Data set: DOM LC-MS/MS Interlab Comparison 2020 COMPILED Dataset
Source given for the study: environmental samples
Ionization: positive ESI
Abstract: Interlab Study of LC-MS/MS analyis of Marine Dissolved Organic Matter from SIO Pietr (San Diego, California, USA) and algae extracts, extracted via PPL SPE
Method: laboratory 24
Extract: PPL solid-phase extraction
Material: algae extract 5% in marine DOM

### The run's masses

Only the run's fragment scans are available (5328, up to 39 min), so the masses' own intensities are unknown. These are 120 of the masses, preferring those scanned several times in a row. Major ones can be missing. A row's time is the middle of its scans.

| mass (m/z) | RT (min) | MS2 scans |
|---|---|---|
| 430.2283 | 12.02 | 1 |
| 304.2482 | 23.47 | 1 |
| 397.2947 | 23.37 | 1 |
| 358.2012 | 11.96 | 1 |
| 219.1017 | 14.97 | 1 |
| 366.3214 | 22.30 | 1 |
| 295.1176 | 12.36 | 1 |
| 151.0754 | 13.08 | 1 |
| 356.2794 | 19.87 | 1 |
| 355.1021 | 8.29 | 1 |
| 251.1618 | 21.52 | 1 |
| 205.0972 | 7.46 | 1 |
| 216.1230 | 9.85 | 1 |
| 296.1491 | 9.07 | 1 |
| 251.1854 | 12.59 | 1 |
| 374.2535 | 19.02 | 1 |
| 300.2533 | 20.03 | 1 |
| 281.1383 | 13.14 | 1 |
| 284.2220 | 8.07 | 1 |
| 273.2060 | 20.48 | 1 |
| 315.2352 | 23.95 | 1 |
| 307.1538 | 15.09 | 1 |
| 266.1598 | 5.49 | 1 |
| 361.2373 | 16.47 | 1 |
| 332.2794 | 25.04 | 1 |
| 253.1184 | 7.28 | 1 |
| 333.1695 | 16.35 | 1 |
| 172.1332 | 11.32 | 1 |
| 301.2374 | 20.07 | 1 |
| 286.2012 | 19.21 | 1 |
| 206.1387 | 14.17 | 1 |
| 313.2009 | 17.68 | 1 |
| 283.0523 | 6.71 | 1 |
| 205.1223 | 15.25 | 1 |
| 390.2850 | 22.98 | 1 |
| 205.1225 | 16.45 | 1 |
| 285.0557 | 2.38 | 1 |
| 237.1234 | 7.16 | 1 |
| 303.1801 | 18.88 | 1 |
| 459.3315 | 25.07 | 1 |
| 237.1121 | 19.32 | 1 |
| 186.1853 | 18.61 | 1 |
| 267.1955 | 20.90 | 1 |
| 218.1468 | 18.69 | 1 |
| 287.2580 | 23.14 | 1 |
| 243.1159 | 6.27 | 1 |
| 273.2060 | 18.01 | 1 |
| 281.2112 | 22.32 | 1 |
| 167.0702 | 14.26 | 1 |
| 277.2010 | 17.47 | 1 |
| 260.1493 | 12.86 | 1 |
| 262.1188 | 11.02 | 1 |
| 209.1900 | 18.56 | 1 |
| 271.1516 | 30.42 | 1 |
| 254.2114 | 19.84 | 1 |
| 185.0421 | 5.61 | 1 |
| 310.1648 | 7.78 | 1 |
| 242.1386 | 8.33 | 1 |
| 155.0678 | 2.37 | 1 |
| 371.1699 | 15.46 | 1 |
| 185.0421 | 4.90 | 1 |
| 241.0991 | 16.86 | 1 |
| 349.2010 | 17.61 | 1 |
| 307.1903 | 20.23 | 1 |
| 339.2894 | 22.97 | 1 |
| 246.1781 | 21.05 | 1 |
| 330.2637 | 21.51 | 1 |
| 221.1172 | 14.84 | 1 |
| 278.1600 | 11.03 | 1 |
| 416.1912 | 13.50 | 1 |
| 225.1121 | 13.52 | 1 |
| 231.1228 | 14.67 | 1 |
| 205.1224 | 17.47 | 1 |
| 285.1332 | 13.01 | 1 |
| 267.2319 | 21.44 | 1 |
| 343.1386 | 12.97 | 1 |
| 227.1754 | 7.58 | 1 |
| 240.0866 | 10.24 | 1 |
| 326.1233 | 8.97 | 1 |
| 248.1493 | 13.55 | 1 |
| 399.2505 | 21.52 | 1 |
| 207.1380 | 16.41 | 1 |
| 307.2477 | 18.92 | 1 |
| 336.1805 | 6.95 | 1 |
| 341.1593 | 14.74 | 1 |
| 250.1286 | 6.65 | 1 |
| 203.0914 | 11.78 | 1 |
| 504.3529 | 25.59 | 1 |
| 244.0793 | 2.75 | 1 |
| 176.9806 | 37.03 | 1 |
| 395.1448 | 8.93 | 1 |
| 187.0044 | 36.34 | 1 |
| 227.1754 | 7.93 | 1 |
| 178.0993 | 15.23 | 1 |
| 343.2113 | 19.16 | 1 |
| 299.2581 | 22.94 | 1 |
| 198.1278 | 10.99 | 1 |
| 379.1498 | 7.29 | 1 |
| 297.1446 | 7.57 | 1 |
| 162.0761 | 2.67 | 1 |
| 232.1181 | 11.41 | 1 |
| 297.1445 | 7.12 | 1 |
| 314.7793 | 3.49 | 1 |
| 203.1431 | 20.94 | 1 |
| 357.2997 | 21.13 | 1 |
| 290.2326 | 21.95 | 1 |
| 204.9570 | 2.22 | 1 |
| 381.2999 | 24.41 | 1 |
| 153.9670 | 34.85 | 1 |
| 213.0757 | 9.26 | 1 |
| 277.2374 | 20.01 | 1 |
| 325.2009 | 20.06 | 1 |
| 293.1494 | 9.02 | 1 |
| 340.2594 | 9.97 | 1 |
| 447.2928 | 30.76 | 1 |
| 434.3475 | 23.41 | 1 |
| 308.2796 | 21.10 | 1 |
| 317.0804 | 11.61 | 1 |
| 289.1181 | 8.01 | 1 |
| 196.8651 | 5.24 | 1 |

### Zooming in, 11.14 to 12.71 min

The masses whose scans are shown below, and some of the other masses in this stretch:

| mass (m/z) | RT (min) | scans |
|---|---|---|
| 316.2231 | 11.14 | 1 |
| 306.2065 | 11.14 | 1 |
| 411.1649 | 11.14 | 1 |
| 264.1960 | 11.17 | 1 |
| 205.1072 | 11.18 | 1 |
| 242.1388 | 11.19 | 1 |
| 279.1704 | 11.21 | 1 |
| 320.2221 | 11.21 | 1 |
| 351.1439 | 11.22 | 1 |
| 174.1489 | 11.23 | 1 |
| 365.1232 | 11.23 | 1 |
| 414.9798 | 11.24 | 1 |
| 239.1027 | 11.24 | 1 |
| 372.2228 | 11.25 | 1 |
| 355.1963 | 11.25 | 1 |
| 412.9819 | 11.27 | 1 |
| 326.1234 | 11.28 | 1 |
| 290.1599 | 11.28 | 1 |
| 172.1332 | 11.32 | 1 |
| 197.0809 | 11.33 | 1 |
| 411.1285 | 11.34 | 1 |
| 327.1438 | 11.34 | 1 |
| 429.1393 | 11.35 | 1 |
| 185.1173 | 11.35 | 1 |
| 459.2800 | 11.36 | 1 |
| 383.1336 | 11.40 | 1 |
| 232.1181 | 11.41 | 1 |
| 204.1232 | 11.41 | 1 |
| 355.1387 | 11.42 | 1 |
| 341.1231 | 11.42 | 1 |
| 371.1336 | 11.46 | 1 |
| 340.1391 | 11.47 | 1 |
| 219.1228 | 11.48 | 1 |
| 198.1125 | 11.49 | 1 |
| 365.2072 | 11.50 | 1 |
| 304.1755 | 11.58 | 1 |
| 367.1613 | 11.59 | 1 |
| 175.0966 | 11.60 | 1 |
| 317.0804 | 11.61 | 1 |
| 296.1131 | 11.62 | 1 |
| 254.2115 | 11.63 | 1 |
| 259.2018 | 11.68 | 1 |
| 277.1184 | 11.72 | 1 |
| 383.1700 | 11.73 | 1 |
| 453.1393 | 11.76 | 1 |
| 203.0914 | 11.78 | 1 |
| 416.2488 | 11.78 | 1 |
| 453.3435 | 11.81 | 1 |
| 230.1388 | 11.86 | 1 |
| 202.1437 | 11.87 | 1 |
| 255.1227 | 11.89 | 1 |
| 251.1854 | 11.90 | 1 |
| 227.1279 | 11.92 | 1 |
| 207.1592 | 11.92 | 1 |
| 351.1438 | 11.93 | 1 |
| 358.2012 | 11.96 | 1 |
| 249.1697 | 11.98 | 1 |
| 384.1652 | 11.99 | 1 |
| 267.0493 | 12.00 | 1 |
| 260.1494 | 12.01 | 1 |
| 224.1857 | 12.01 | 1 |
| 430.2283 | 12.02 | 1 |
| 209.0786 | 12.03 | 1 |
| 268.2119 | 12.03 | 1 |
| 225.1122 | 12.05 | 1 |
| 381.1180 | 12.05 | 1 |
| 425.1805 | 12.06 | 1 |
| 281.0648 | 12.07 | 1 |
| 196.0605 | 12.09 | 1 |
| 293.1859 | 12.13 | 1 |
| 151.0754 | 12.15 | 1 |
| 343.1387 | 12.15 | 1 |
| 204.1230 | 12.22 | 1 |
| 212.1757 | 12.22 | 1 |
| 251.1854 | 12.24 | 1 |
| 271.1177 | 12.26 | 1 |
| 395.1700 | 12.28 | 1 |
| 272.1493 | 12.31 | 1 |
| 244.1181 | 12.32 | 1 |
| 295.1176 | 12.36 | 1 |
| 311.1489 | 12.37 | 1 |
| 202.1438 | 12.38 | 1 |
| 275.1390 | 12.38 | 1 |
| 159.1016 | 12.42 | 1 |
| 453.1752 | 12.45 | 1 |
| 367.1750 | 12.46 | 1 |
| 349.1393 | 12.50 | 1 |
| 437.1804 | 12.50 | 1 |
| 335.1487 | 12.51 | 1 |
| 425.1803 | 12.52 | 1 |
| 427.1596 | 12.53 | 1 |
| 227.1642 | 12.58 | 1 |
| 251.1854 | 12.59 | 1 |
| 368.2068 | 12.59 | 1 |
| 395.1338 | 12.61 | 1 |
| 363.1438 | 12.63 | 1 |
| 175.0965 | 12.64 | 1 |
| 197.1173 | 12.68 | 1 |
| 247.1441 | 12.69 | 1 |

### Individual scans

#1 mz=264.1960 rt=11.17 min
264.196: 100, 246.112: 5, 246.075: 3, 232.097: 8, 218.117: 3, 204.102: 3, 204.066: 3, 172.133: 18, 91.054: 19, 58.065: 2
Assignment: Likely formula C16H26NO2 ([M]+, ion C16H26NO2+). (p = 0.86).
Chance of each structure for C16H26NO2 [M]+:
COC(=O)CCCCC[N+](C)(C)Cc1ccccc1 (in silico), p=7%
C[N+](C)(CCCCCCC(=O)O)Cc1ccccc1 (in silico), p=3%
none of these, p=90%
Fragment ions:
m/z 58.065 C3H8N+
m/z 91.054 C7H7+
m/z 172.133 C9H18NO2+
m/z 264.196 C16H26NO2+ (precursor)

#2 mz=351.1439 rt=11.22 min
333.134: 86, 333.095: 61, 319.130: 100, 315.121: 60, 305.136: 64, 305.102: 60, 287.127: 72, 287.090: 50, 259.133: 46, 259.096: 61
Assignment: Likely formula C18H22O7 ([M+H]+, ion C18H23O7+). (p = 0.97).
Fragment ions:
m/z 259.096 C15H15O4+
m/z 259.133 C16H19O3+
m/z 305.102 C16H17O6+
m/z 333.134 C18H21O6+

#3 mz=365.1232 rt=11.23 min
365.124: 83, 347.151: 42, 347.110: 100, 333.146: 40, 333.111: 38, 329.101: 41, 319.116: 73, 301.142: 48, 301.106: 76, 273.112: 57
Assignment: Likely formula C18H20O8 ([M+H]+, ion C18H21O8+). (p = 0.83).
Fragment ions:
m/z 273.112 C16H17O4+
m/z 301.106 C17H17O5+
m/z 365.124 C18H21O8+ (precursor)

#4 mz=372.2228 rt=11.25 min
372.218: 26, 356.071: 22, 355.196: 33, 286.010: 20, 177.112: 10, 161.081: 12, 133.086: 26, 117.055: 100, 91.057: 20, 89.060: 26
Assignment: Tentatively COC(=O)COCCOCCOCCOCCOCCOCCO (C15H30O9, [M+NH4]+). (p = 0.70).
Chance of each structure for C15H30O9 [M+NH4]+:
COC(=O)COCCOCCOCCOCCOCCOCCO, p=70%
O=C(O)CCOCCOCCOCCOCCOCCOCCO, p=5%
none of these, p=25%
Fragment ions:
m/z 89.060 C4H9O2+
m/z 117.055 C5H9O3+
m/z 133.086 C6H13O3+
m/z 161.081 C7H13O4+
m/z 177.112 C8H17O4+
m/z 355.196 C15H31O9+

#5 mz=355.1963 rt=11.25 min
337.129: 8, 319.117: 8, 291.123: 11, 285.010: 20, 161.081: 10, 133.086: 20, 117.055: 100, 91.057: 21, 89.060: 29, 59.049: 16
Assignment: Comes out with scan 4, and together they fit one molecule, C15H30O9, as [M+NH4]+ there and [M+H]+ here. [M+H]+ of C15H30O9; a weak lead is COC(=O)COCCOCCOCCOCCOCCOCCO or something close to it. (p = 0.51).
Chance of each structure for C15H30O9 [M+H]+:
COC(=O)COCCOCCOCCOCCOCCOCCO, p=27%
none of these, p=73%
Fragment ions:
m/z 59.049 C3H7O+
m/z 89.060 C4H9O2+
m/z 117.055 C5H9O3+
m/z 133.086 C6H13O3+
m/z 161.081 C7H13O4+

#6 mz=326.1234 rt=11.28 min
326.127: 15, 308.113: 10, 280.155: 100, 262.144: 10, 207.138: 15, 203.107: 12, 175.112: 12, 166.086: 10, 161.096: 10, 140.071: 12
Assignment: Likely formula C15H19NO7 ([M+H]+, ion C15H20NO7+).

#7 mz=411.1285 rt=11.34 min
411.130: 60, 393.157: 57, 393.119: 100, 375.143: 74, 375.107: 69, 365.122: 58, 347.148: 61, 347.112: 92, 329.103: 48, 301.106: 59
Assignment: Likely formula C19H22O10 ([M+H]+, ion C19H23O10+). (p = 0.90).
Fragment ions:
m/z 301.106 C17H17O5+
m/z 329.103 C18H17O6+
m/z 347.112 C18H19O7+
m/z 365.122 C18H21O8+
m/z 393.119 C19H21O9+
m/z 411.130 C19H23O10+ (precursor)

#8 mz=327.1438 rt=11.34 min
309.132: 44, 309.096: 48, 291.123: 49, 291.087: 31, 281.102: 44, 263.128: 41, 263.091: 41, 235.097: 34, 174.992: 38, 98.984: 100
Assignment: Likely formula C16H22O7 ([M+H]+, ion C16H23O7+). (p = 0.72).
Fragment ions:
m/z 235.097 C13H15O4+
m/z 263.091 C14H15O5+
m/z 263.128 C15H19O4+
m/z 281.102 C14H17O6+
m/z 291.123 C16H19O5+

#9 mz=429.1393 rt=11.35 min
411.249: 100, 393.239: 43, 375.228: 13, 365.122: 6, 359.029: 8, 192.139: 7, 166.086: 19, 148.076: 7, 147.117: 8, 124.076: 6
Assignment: Tentative composition C19H25O11+. This ion alone may not settle the call. Much of the strong signal is not assigned to this ion.

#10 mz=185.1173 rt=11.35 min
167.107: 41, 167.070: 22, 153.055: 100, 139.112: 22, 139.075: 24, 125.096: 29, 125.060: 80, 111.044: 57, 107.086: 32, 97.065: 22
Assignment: Likely formula C10H16O3 ([M+H]+, ion C10H17O3+). (p = 0.86).
Fragment ions:
m/z 97.065 C6H9O+
m/z 107.086 C8H11+
m/z 111.044 C6H7O2+
m/z 125.060 C7H9O2+
m/z 125.096 C8H13O+
m/z 139.075 C8H11O2+
m/z 139.112 C9H15O+
m/z 167.107 C10H15O2+

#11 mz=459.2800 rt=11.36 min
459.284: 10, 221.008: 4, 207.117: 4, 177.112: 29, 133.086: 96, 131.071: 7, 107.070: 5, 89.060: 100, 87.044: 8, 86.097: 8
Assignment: Likely decaethylene glycol, OCCOCCOCCOCCOCCOCCOCCOCCOCCOCCO (C20H42O11, [M+H]+). (p = 0.89). Class: Organooxygen compounds.
Chance of each structure for C20H42O11 [M+H]+:
decaethylene glycol, OCCOCCOCCOCCOCCOCCOCCOCCOCCOCCO, p=89%
none of these, p=11%
Fragment ions:
m/z 87.044 C4H7O2+
m/z 89.060 C4H9O2+
m/z 107.070 C4H11O3+
m/z 131.071 C6H11O3+
m/z 133.086 C6H13O3+
m/z 177.112 C8H17O4+
m/z 207.117 C16H15+
m/z 459.284 C20H43O11+ (precursor)

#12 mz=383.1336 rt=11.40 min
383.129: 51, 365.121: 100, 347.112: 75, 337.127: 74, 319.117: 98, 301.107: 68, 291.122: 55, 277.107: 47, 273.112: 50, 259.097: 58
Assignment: Losses from the precursor: 2 H2O to 347.112, CH2O2 to 337.127, CH2O2 + H2O to 319.117.

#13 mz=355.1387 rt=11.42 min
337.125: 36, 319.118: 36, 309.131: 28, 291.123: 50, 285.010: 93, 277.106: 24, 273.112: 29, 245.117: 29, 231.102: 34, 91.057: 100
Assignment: Likely formula C17H22O8 ([M+H]+, ion C17H23O8+). (p = 0.93).
Fragment ions:
m/z 231.102 C14H15O3+
m/z 245.117 C15H17O3+
m/z 273.112 C16H17O4+
m/z 277.106 C15H17O5+
m/z 291.123 C16H19O5+
m/z 319.118 C17H19O6+

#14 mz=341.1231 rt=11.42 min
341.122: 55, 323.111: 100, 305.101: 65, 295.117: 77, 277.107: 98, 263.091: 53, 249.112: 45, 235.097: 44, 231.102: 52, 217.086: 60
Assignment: Likely formula C16H20O8 ([M+H]+, ion C16H21O8+). (p = 0.90).
Fragment ions:
m/z 217.086 C13H13O3+
m/z 231.102 C14H15O3+
m/z 235.097 C13H15O4+
m/z 249.112 C14H17O4+
m/z 263.091 C14H15O5+
m/z 277.107 C15H17O5+
m/z 295.117 C15H19O6+
m/z 305.101 C16H17O6+
m/z 341.122 C16H21O8+ (precursor)

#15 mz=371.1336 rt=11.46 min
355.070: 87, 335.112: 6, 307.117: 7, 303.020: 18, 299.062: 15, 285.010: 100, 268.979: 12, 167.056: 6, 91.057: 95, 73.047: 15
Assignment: Likely siloxane background ion. (p = 0.95)

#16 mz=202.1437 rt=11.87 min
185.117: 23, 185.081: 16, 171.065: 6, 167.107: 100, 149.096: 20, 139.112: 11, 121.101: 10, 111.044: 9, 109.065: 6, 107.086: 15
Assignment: Likely formula C10H16O3 ([M+NH4]+, ion C10H20NO3+). (p = 0.96).
Chance of each structure for C10H16O3 [M+NH4]+:
CC(=O)CCCCC1CCC(=O)O1 (in silico), p=17%
CC(=O)CCC1CC(=O)OC1(C)C, p=3%
6,6-dimethyl-5-(2-oxopropyl)oxan-2-one, CC(=O)CC1CCC(=O)OC1(C)C, p=3%
none of these, p=77%
Fragment ions:
m/z 107.086 C8H11+
m/z 109.065 C7H9O+
m/z 111.044 C6H7O2+
m/z 121.101 C9H13+
m/z 139.112 C9H15O+
m/z 149.096 C10H13O+
m/z 167.107 C10H15O2+
m/z 185.117 C10H17O3+

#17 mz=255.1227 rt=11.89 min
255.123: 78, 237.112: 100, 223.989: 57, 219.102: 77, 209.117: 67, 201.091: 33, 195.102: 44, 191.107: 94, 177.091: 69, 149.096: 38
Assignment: Likely formula C13H18O5 ([M+H]+, ion C13H19O5+). (p = 0.92).
Fragment ions:
m/z 149.096 C10H13O+
m/z 177.091 C11H13O2+
m/z 191.107 C12H15O2+
m/z 195.102 C11H15O3+
m/z 201.091 C13H13O2+
m/z 209.117 C12H17O3+
m/z 219.102 C13H15O3+
m/z 237.112 C13H17O4+
m/z 255.123 C13H19O5+ (precursor)

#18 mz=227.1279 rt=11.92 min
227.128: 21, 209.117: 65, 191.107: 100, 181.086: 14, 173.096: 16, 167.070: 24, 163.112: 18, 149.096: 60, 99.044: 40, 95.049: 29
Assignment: Likely formula C12H18O4 ([M+H]+, ion C12H19O4+). (p = 0.93).
Fragment ions:
m/z 95.049 C6H7O+
m/z 99.044 C5H7O2+
m/z 149.096 C10H13O+
m/z 163.112 C11H15O+
m/z 167.070 C9H11O3+
m/z 173.096 C12H13O+
m/z 181.086 C10H13O3+
m/z 191.107 C12H15O2+
m/z 209.117 C12H17O3+
m/z 227.128 C12H19O4+ (precursor)

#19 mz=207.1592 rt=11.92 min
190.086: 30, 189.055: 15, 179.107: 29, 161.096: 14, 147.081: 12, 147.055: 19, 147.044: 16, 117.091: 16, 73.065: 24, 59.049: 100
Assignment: Likely formula C10H22O4 ([M+H]+, ion C10H23O4+). (p = 0.86).
Fragment ions:
m/z 59.049 C3H7O+
m/z 73.065 C4H9O+
m/z 117.091 C6H13O2+

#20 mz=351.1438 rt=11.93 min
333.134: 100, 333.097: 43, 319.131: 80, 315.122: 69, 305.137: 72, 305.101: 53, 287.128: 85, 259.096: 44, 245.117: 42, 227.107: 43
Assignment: Likely formula C18H22O7 ([M+H]+, ion C18H23O7+). (p = 0.96).
Fragment ions:
m/z 227.107 C15H15O2+
m/z 245.117 C15H17O3+
m/z 259.096 C15H15O4+
m/z 287.128 C17H19O4+
m/z 333.134 C18H21O6+

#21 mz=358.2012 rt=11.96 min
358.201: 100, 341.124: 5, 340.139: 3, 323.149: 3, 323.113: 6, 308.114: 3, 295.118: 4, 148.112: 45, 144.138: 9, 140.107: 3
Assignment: Tentative composition C21H28NO4+. This spectrum alone may not be enough to confirm it. (p = 0.72)

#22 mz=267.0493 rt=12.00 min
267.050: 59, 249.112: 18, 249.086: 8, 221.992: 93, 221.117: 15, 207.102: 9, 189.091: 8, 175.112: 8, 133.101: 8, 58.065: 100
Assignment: [M+H]+ of C12H15BrN2; a weak lead is 5-Bromo-DMT, CN(C)CCc1c[nH]c2ccc(Br)cc12 or something close to it. (p = 0.51).
Chance of each structure for C12H15BrN2 [M+H]+:
5-Bromo-DMT, CN(C)CCc1c[nH]c2ccc(Br)cc12, p=35%
2-(6-bromo-1H-indol-3-yl)-N,N-dimethylethanamine, CN(C)CCc1c[nH]c2cc(Br)ccc12, p=5%
none of these, p=60%
Fragment ions:
m/z 58.065 C3H8N+
m/z 133.101 C10H13+
m/z 221.992 C10H9BrN+
m/z 267.050 C12H16BrN2+ (precursor)

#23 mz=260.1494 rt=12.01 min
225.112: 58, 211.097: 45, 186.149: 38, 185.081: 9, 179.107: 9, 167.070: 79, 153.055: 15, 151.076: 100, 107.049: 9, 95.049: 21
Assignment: Ion formula C12H22NO5+; adduct and structure open. (p = 1.00).
Fragment ions:
m/z 95.049 C6H7O+
m/z 107.049 C7H7O+
m/z 151.076 C9H11O2+
m/z 167.070 C9H11O3+
m/z 179.107 C11H15O2+
m/z 185.081 C9H13O4+
m/z 186.149 C10H20NO2+
m/z 211.097 C11H15O4+
m/z 225.112 C12H17O4+

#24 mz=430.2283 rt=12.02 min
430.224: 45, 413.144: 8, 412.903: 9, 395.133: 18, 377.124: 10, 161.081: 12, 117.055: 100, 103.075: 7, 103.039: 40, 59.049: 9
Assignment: [M+NH4]+ of C17H32O11; a weak lead is COC(=O)COCCOCCOCCOCCOCCOCCOCC(=O)O or something close to it. (p = 0.51).
Chance of each structure for C17H32O11 [M+NH4]+:
COC(=O)COCCOCCOCCOCCOCCOCCOCC(=O)O, p=44%
none of these, p=56%
Fragment ions:
m/z 59.049 C3H7O+
m/z 103.039 C4H7O3+
m/z 103.075 C5H11O2+
m/z 117.055 C5H9O3+
m/z 161.081 C7H13O4+
m/z 430.224 C17H36NO11+ (precursor)

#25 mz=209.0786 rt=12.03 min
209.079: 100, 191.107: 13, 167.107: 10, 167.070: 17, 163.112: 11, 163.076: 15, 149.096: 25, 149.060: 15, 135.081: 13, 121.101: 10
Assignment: Tentative composition C9H14NaO4+.

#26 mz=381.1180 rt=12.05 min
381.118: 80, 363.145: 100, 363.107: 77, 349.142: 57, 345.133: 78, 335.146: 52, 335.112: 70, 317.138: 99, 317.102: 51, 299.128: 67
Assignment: Tentative composition C18H21O9+. (p = 0.64).
Fragment ions:
m/z 317.102 C17H17O6+
m/z 363.107 C18H19O8+
m/z 381.118 C18H21O9+ (precursor)

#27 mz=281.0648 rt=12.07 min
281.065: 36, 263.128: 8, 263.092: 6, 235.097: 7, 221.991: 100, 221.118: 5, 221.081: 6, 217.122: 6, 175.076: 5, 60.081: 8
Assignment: Likely formula C13H18BrN2 ([M]+, ion C13H18BrN2+). (p = 0.81).
Chance of each structure for C13H18BrN2 [M]+:
2-(5-bromo-1H-indol-3-yl)ethyl-trimethylazanium, C[N+](C)(C)CCc1c[nH]c2ccc(Br)cc12, p=16%
C[N+](C)(C)CCc1c[nH]c2cc(Br)ccc12 (in silico), p=5%
none of these, p=79%
Fragment ions:
m/z 60.081 C3H10N+
m/z 221.991 C10H9BrN+
m/z 281.065 C13H18BrN2+ (precursor)

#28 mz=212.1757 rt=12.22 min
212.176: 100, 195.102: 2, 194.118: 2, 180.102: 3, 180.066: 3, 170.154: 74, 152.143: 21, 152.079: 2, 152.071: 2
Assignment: Likely formula C11H21N3O ([M+H]+, ion C11H22N3O+). (p = 0.80).
Fragment ions:
m/z 152.143 C10H18N+
m/z 170.154 C10H20NO+
m/z 212.176 C11H22N3O+ (precursor)

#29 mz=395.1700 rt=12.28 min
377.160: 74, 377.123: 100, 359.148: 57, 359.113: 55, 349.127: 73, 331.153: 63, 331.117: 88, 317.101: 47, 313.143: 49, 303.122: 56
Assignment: Losses from the precursor: H2O to 377.160, CH2O2 + H2O to 331.153.

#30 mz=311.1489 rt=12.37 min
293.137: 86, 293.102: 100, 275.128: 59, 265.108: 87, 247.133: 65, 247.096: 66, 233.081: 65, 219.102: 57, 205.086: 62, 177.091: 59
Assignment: Likely formula C16H22O6 ([M+H]+, ion C16H23O6+). (p = 0.95).
Fragment ions:
m/z 177.091 C11H13O2+
m/z 205.086 C12H13O3+
m/z 219.102 C13H15O3+
m/z 233.081 C13H13O4+
m/z 247.096 C14H15O4+
m/z 247.133 C15H19O3+
m/z 265.108 C14H17O5+
m/z 275.128 C16H19O4+

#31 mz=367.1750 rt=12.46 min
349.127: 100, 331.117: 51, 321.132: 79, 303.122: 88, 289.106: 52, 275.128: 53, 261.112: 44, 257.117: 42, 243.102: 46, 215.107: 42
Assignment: Likely formula C19H26O7 ([M+H]+, ion C19H27O7+). (p = 0.86).
Fragment ions:
m/z 215.107 C14H15O2+
m/z 257.117 C16H17O3+
m/z 261.112 C15H17O4+
m/z 275.128 C16H19O4+
m/z 289.106 C16H17O5+
m/z 303.122 C17H19O5+

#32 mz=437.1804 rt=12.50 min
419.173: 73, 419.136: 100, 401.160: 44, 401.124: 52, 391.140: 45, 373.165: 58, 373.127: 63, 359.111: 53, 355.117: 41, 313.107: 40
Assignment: Losses from the precursor: 2 H2O to 401.160, C2H6O to 391.140, CH2O2 + H2O to 373.165.

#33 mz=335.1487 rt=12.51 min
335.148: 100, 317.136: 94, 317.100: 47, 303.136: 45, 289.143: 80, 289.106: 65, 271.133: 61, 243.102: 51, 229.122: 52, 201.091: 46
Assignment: Tentative composition C18H23O6+. (p = 0.90).
Fragment ions:
m/z 201.091 C13H13O2+
m/z 229.122 C15H17O2+
m/z 243.102 C15H15O3+
m/z 271.133 C17H19O3+
m/z 289.143 C17H21O4+
m/z 335.148 C18H23O6+ (precursor)

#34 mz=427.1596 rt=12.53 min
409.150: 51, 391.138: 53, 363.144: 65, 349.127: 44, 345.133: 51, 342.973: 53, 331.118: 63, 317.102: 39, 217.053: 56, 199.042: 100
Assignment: Tentative composition C20H27O10+. (p = 0.72).
Fragment ions:
m/z 317.102 C17H17O6+
m/z 331.118 C18H19O6+
m/z 345.133 C19H21O6+
m/z 363.144 C19H23O7+
m/z 391.138 C20H23O8+
m/z 409.150 C20H25O9+

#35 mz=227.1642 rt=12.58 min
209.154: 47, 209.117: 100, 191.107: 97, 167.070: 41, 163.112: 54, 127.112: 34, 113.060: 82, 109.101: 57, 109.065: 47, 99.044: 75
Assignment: Likely formula C13H22O3 ([M+H]+, ion C13H23O3+). (p = 0.86).
Fragment ions:
m/z 99.044 C5H7O2+
m/z 109.065 C7H9O+
m/z 109.101 C8H13+
m/z 113.060 C6H9O2+
m/z 127.112 C8H15O+
m/z 163.112 C11H15O+
m/z 209.154 C13H21O2+

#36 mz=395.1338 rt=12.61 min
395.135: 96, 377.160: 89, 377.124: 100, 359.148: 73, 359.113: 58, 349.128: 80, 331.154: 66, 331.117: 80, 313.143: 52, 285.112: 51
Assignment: Likely formula C19H22O9 ([M+H]+, ion C19H23O9+). (p = 0.81).
Fragment ions:
m/z 285.112 C17H17O4+
m/z 331.117 C18H19O6+
m/z 349.128 C18H21O7+
m/z 359.113 C19H19O7+
m/z 377.124 C19H21O8+
m/z 395.135 C19H23O9+ (precursor)

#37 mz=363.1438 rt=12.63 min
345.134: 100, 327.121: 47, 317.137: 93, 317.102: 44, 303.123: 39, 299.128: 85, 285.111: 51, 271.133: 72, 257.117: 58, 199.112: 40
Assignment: Losses from the precursor: H2O to 345.134, C2H6O to 317.102, C2H4O2 to 303.123, CH2O2 + H2O to 299.128.

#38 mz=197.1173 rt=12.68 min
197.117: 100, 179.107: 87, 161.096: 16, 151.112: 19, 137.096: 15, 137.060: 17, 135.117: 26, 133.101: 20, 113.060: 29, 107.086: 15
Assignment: Likely Loliolide, CC1(C)CC(O)CC2(C)OC(=O)C=C12 (C11H16O3, [M+H]+). (p = 0.82).
Chance of each structure for C11H16O3 [M+H]+:
Loliolide, CC1(C)CC(O)CC2(C)OC(=O)C=C12, p=82%
none of these, p=18%
Fragment ions:
m/z 107.086 C8H11+
m/z 113.060 C6H9O2+
m/z 133.101 C10H13+
m/z 135.117 C10H15+
m/z 137.060 C8H9O2+
m/z 137.096 C9H13O+
m/z 151.112 C10H15O+
m/z 161.096 C11H13O+
m/z 179.107 C11H15O2+
m/z 197.117 C11H17O3+ (precursor)

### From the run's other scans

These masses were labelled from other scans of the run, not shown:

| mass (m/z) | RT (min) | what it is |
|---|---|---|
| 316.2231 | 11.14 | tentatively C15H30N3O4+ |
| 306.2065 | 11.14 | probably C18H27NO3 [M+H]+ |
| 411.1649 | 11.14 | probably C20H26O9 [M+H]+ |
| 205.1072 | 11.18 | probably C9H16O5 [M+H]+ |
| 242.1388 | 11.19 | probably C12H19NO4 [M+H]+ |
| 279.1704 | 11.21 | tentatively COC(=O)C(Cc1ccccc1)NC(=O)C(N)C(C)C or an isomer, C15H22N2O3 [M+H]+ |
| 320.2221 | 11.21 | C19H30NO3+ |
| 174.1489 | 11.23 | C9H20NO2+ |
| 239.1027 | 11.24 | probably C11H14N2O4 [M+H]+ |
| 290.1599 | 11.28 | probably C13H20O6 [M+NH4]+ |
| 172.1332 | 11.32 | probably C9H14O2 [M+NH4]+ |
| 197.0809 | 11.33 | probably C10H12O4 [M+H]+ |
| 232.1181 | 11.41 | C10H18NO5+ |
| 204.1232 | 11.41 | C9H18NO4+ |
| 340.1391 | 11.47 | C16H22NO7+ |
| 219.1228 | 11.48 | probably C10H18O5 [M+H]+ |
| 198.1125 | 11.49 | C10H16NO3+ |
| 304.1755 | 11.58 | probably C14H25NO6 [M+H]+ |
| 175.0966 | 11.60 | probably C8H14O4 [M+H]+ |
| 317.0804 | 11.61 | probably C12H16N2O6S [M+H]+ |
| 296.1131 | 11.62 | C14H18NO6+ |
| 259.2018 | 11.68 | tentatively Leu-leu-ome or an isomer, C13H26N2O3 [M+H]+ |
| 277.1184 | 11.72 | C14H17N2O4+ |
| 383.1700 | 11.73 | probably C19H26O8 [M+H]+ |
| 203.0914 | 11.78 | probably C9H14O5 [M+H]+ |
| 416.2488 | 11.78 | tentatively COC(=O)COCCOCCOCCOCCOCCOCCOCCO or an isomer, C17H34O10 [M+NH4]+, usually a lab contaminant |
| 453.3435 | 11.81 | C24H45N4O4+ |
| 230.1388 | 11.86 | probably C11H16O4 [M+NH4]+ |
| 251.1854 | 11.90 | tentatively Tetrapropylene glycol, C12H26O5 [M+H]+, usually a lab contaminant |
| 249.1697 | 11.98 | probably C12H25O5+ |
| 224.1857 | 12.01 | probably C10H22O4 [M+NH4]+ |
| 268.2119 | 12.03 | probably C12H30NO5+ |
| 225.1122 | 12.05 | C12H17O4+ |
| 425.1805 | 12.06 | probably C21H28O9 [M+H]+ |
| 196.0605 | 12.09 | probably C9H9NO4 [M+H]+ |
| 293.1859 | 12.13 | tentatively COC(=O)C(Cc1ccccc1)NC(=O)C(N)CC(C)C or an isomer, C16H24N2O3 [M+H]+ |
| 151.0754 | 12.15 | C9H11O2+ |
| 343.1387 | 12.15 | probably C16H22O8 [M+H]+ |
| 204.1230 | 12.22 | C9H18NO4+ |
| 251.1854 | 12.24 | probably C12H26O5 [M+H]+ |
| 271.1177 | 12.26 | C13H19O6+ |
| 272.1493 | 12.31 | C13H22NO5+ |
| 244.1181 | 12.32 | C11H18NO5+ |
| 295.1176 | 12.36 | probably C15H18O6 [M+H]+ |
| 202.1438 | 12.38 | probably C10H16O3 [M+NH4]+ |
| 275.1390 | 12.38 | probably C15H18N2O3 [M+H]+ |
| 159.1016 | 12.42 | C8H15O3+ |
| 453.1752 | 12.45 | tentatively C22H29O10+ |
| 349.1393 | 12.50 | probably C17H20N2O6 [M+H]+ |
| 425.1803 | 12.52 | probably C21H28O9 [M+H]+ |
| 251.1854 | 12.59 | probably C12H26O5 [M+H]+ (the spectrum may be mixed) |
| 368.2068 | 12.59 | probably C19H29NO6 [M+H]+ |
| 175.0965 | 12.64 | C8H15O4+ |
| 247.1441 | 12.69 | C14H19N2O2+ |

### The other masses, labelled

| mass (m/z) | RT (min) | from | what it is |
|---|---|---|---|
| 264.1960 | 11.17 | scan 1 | probably C16H26NO2 [M]+ |
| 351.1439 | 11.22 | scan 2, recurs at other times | probably C18H22O7 [M+H]+ (perhaps background, or a peak's tail) |
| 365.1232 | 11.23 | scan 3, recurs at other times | probably C18H20O8 [M+H]+ (perhaps background, or a peak's tail) |
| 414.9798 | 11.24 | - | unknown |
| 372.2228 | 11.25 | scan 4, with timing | probably [M+NH4]+ of the molecule that gives 355.1963 (tentatively COC(=O)COCCOCCOCCOCCOCCOCCO or an isomer), usually a lab contaminant |
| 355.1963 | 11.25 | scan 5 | tentatively COC(=O)COCCOCCOCCOCCOCCOCCO or an isomer, C15H30O9 [M+H]+, usually a lab contaminant |
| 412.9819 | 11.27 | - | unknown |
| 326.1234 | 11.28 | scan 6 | probably C15H19NO7 [M+H]+ |
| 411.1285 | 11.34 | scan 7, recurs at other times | probably C19H22O10 [M+H]+ (perhaps background, or a peak's tail) |
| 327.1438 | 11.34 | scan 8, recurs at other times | probably C16H22O7 [M+H]+ (perhaps background, or a peak's tail) |
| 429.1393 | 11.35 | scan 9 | tentatively C19H25O11+ (the spectrum may be mixed) |
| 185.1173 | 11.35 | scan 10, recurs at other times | probably C10H16O3 [M+H]+ (perhaps background, or a peak's tail) |
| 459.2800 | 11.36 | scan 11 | likely decaethylene glycol, C20H42O11 [M+H]+, usually a lab contaminant |
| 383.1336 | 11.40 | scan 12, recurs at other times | unknown (perhaps background, or a peak's tail) |
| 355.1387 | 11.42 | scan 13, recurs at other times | probably C17H22O8 [M+H]+ (perhaps background, or a peak's tail) |
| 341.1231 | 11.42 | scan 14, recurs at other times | probably C16H20O8 [M+H]+ (perhaps background, or a peak's tail) |
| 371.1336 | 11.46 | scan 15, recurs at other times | probably a siloxane background ion (perhaps background, or a peak's tail) |
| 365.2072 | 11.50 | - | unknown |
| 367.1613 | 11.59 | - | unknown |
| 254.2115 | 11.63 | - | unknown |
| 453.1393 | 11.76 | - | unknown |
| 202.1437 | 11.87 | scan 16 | probably C10H16O3 [M+NH4]+ |
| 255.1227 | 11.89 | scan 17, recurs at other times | probably C13H18O5 [M+H]+ (perhaps background, or a peak's tail) |
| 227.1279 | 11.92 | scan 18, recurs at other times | probably C12H18O4 [M+H]+ (perhaps background, or a peak's tail) |
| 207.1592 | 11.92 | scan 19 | probably C10H22O4 [M+H]+ |
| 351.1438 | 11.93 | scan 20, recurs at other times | probably C18H22O7 [M+H]+ (perhaps background, or a peak's tail) |
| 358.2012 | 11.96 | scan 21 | tentatively C21H28NO4+ |
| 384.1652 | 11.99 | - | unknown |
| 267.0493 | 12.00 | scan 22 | tentatively 5-Bromo-DMT or an isomer, C12H15BrN2 [M+H]+ |
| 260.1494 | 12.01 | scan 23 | C12H22NO5+ |
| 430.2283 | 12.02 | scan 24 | tentatively COC(=O)COCCOCCOCCOCCOCCOCCOCC(=O)O or an isomer, C17H32O11 [M+NH4]+, usually a lab contaminant |
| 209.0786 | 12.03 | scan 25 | tentatively C9H14NaO4+ |
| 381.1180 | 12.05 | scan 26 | tentatively C18H21O9+ |
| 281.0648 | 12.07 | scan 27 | probably C13H18BrN2 [M]+ |
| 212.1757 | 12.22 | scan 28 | probably C11H21N3O [M+H]+ |
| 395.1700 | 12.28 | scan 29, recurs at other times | unknown (perhaps background, or a peak's tail) |
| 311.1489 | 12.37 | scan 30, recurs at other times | probably C16H22O6 [M+H]+ (perhaps background, or a peak's tail) |
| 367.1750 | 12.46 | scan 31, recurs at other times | probably C19H26O7 [M+H]+ (perhaps background, or a peak's tail) |
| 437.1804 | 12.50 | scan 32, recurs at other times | unknown (perhaps background, or a peak's tail) |
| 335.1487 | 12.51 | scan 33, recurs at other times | tentatively C18H23O6+ (perhaps background, or a peak's tail) |
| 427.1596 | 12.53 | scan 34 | tentatively C20H27O10+ |
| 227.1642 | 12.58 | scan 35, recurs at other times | probably C13H22O3 [M+H]+ (perhaps background, or a peak's tail) |
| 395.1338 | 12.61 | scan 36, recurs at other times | probably C19H22O9 [M+H]+ (perhaps background, or a peak's tail) |
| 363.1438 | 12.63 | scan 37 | unknown |
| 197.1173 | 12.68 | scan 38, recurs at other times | likely Loliolide, C11H16O3 [M+H]+ (perhaps background, or a peak's tail) |

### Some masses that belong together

- At 11.25 min, 2 masses probably come from one molecule, tentatively COC(=O)COCCOCCOCCOCCOCCOCCO or an isomer (C15H30O9), usually a lab contaminant: 355.1963 [M+H]+ and 372.2228 [M+NH4]+.